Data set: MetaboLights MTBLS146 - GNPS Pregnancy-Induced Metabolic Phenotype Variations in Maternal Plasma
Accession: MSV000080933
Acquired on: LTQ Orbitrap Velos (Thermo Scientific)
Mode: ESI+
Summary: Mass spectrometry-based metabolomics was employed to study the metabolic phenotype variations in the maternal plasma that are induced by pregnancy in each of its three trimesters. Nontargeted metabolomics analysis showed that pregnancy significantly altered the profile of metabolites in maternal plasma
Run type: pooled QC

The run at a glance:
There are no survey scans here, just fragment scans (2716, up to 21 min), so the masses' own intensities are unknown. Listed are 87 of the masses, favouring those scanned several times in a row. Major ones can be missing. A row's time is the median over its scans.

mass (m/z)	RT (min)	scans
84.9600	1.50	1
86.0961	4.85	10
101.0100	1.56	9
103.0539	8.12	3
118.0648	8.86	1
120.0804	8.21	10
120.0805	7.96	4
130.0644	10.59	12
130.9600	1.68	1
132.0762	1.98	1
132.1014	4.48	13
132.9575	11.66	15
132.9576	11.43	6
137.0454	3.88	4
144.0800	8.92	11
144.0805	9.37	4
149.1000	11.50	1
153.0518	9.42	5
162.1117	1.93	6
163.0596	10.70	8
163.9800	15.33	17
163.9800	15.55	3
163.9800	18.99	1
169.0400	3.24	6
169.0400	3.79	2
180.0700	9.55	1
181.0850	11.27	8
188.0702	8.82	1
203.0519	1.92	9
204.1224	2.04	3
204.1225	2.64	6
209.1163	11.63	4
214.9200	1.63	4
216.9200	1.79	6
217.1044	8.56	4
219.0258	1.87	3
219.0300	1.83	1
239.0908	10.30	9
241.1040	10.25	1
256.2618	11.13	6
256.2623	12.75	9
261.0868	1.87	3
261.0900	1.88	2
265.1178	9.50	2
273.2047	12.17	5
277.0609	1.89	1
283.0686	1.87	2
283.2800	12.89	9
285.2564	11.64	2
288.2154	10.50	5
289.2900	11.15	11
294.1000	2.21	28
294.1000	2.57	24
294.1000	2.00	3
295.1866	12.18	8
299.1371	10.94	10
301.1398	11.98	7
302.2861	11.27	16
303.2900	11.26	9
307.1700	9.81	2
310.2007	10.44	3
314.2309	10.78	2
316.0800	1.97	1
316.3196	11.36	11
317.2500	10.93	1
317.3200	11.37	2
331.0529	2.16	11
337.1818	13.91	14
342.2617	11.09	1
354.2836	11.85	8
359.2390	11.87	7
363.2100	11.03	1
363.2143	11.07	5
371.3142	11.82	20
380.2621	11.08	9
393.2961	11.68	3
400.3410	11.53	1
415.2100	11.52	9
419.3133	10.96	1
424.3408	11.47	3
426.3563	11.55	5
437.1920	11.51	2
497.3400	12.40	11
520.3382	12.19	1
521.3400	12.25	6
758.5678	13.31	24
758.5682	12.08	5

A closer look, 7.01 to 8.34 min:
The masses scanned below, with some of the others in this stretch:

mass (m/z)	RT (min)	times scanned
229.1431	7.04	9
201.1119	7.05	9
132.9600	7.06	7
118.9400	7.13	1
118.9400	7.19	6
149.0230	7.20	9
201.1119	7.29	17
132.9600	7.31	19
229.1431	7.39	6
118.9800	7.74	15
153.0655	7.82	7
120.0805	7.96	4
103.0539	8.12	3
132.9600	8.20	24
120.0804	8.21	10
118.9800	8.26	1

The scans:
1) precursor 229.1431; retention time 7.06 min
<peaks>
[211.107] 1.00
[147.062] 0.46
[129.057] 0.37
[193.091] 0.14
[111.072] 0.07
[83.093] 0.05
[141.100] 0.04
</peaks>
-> Composition C12H21O4+; not identified further. A better scan would help confirm this. Some main peaks are unassigned, so the spectrum may be mixed.

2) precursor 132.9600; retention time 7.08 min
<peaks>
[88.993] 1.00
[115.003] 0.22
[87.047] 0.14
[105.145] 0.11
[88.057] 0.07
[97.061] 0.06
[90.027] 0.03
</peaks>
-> Reads as inorganic or metal-containing ion. A better scan would help confirm this. (p = 0.78)

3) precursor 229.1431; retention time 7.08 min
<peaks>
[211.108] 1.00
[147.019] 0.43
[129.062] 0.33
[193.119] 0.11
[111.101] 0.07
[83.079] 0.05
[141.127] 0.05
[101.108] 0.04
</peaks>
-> Tentative composition C12H21O4+. A better scan would help confirm this. Some main peaks are unassigned, so the spectrum may be mixed.

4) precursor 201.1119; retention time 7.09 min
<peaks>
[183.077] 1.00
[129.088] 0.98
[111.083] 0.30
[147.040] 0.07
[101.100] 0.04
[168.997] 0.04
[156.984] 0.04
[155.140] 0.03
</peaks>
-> Tentative composition C10H17O4+. A better scan would help confirm this. Some main peaks are unassigned, so the spectrum may be mixed.

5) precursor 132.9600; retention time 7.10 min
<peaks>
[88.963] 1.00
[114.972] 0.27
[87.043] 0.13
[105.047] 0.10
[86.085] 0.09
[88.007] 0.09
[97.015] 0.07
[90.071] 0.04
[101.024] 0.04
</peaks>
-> Reads as inorganic or metal-containing ion. (p = 0.80)

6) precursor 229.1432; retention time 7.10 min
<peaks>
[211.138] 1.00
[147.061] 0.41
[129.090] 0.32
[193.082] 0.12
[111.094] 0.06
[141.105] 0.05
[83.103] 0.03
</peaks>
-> Composition C12H21O4+; not identified further. A better scan would help confirm this. Some main peaks are unassigned, so the spectrum may be mixed.

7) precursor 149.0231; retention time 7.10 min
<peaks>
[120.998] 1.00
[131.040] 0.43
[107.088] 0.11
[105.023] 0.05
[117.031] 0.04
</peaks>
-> Tentative composition C8H5O3+. A better scan would help confirm this. Some main peaks are unassigned, so the spectrum may be mixed.

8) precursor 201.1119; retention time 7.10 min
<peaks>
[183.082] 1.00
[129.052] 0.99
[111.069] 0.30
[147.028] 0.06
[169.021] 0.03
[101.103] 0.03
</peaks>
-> Tentative composition C10H17O4+. A better scan would help confirm this. Some main peaks are unassigned, so the spectrum may be mixed.

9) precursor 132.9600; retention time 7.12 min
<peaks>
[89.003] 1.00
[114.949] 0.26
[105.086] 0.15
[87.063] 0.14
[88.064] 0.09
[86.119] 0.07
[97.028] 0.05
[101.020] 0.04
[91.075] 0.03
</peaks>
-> Reads as inorganic or metal-containing ion. A better scan would help confirm this. (p = 0.78)

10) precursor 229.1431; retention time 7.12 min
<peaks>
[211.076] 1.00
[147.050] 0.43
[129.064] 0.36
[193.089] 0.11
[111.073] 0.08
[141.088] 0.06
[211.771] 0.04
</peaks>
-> Tentative composition C12H21O4+. A better scan would help confirm this. Some main peaks are unassigned, so the spectrum may be mixed.

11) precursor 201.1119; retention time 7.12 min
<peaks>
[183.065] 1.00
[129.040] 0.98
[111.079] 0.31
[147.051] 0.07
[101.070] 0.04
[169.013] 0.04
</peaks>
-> Tentative composition C10H17O4+. A better scan would help confirm this. Some main peaks are unassigned, so the spectrum may be mixed.

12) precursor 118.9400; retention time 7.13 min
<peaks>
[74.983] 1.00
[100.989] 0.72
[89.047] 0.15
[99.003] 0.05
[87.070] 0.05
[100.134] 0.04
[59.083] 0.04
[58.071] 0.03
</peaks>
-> Reads as inorganic or metal-containing ion. A better scan would help confirm this. (p = 0.78)

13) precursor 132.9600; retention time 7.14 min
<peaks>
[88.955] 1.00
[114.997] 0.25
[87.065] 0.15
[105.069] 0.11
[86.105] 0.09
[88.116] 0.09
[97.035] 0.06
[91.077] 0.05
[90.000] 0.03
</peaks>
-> Reads as inorganic or metal-containing ion. A better scan would help confirm this. (p = 0.78)

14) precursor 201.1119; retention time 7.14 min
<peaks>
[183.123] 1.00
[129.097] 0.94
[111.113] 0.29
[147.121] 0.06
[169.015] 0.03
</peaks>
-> Tentative composition C10H17O4+. A better scan would help confirm this. Some main peaks are unassigned, so the spectrum may be mixed.

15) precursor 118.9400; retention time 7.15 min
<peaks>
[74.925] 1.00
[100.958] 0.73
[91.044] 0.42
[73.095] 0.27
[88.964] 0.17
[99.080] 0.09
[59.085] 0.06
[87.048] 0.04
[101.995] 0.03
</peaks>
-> Reads as inorganic or metal-containing ion. A better scan would help confirm this. (p = 0.78)

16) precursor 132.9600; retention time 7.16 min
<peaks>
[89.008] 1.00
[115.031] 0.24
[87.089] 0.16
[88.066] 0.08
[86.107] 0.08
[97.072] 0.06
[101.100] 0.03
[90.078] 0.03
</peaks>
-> Reads as inorganic or metal-containing ion. A better scan would help confirm this. (p = 0.78)

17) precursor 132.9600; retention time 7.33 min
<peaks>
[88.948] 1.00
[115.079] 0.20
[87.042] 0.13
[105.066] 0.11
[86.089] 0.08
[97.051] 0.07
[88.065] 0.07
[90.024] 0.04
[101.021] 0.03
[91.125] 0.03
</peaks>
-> Reads as inorganic or metal-containing ion. A better scan would help confirm this. (p = 0.78)

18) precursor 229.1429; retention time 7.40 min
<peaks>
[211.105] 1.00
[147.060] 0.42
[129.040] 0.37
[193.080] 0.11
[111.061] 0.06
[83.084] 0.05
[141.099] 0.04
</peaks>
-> Composition C12H21O4+; not identified further. A better scan would help confirm this. Some main peaks are unassigned, so the spectrum may be mixed.

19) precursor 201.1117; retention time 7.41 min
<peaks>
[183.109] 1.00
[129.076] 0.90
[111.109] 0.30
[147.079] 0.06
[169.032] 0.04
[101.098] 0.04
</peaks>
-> Tentative composition C10H17O4+. A better scan would help confirm this. Some main peaks are unassigned, so the spectrum may be mixed.

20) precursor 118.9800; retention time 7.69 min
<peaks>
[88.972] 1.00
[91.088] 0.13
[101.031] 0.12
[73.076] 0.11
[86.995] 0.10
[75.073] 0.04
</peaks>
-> Reads as inorganic or metal-containing ion. A better scan would help confirm this. (p = 0.78)

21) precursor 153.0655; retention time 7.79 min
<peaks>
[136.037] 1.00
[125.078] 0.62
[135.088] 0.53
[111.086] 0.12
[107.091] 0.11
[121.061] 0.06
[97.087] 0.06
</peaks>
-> Tentative composition C7H9N2O2+. A better scan would help confirm this. Some main peaks are unassigned, so the spectrum may be mixed.

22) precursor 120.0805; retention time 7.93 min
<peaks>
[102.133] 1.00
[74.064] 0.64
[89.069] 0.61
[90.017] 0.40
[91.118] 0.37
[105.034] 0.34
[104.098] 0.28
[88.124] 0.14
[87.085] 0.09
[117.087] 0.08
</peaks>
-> Composition C8H10N+; not identified further. A better scan would help confirm this. Some main peaks are unassigned, so the spectrum may be mixed.

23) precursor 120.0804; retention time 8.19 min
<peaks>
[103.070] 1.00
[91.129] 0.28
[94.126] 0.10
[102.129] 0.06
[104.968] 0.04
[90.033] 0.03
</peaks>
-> Tentative composition C8H10N+. A better scan would help confirm this. Some main peaks are unassigned, so the spectrum may be mixed.

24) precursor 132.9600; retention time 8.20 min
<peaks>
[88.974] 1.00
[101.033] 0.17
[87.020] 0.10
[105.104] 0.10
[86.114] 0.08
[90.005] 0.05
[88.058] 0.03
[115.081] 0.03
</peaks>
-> Reads as inorganic or metal-containing ion. A better scan would help confirm this. (p = 0.78)

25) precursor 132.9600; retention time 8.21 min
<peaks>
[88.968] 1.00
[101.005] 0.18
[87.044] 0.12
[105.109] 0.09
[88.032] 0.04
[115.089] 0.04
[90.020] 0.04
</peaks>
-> Reads as inorganic or metal-containing ion. A better scan would help confirm this. (p = 0.78)

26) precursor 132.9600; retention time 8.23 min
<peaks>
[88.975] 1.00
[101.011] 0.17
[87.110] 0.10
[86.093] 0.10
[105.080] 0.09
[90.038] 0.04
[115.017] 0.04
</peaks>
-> Reads as inorganic or metal-containing ion. A better scan would help confirm this. (p = 0.78)

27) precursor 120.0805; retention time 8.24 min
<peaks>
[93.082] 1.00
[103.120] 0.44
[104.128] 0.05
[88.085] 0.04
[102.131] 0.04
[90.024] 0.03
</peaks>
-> Tentative composition C8H10N+. A better scan would help confirm this. Some main peaks are unassigned, so the spectrum may be mixed.

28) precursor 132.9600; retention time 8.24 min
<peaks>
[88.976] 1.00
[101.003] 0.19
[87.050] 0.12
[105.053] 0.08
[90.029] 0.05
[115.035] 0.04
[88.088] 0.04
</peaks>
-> Reads as inorganic or metal-containing ion. A better scan would help confirm this. (p = 0.78)

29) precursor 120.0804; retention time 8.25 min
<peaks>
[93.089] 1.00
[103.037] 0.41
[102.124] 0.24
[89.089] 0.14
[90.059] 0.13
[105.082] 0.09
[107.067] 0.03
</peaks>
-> Tentative composition C8H10N+. A better scan would help confirm this. Some main peaks are unassigned, so the spectrum may be mixed.

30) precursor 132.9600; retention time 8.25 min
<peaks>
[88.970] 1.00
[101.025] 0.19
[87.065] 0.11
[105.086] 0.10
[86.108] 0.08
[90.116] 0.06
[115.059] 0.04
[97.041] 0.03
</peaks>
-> Reads as inorganic or metal-containing ion. A better scan would help confirm this. (p = 0.78)

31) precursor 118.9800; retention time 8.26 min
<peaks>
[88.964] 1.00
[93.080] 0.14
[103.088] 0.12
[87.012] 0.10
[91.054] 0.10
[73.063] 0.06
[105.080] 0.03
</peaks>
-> Reads as inorganic or metal-containing ion. A better scan would help confirm this. (p = 0.78)

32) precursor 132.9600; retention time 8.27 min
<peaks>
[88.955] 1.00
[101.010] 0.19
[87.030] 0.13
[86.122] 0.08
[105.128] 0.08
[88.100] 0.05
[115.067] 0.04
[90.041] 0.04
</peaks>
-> Reads as inorganic or metal-containing ion. A better scan would help confirm this. (p = 0.78)

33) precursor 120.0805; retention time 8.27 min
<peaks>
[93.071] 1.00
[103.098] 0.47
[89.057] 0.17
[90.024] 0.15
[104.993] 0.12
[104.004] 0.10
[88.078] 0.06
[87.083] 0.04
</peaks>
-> Tentative composition C8H10N+. A better scan would help confirm this. Some main peaks are unassigned, so the spectrum may be mixed.

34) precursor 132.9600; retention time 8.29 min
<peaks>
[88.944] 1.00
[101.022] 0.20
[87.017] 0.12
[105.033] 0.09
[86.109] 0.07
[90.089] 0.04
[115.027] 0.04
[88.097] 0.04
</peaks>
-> Reads as inorganic or metal-containing ion. A better scan would help confirm this. (p = 0.78)

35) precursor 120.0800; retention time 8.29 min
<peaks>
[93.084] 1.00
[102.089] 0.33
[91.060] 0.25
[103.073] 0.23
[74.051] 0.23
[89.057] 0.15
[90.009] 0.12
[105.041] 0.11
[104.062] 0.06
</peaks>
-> Tentative composition C8H10N+. A better scan would help confirm this. Some main peaks are unassigned, so the spectrum may be mixed.

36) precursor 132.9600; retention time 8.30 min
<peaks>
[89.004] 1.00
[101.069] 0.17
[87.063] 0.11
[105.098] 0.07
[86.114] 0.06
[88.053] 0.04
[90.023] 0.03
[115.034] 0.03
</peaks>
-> Reads as inorganic or metal-containing ion. A better scan would help confirm this. (p = 0.78)

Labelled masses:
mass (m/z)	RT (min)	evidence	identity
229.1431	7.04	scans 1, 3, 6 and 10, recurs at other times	probably C12H21O4+ (the spectrum may be mixed) (perhaps background, or a peak's tail)
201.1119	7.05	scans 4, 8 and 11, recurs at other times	tentatively C10H17O4+ (the spectrum may be mixed) (perhaps background, or a peak's tail)
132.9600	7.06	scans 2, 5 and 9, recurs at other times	probably an inorganic or metal-containing ion (perhaps background, or a peak's tail)
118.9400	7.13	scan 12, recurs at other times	probably an inorganic or metal-containing ion (perhaps background, or a peak's tail)
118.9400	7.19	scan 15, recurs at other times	probably an inorganic or metal-containing ion (perhaps background, or a peak's tail)
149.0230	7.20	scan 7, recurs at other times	tentatively C8H5O3+ (the spectrum may be mixed) (perhaps background, or a peak's tail)
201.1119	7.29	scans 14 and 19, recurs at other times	tentatively C10H17O4+ (the spectrum may be mixed) (perhaps background, or a peak's tail)
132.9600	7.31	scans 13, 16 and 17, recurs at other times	probably an inorganic or metal-containing ion (perhaps background, or a peak's tail)
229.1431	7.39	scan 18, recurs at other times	probably C12H21O4+ (the spectrum may be mixed) (perhaps background, or a peak's tail)
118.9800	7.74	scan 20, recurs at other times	probably an inorganic or metal-containing ion (perhaps background, or a peak's tail)
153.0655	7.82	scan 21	tentatively C7H9N2O2+ (the spectrum may be mixed)
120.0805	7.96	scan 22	probably C8H10N+ (the spectrum may be mixed)
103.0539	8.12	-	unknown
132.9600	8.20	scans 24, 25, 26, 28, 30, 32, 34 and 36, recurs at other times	probably an inorganic or metal-containing ion (perhaps background, or a peak's tail)
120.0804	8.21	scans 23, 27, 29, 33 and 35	tentatively C8H10N+ (the spectrum may be mixed)
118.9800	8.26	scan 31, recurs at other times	probably an inorganic or metal-containing ion (perhaps background, or a peak's tail)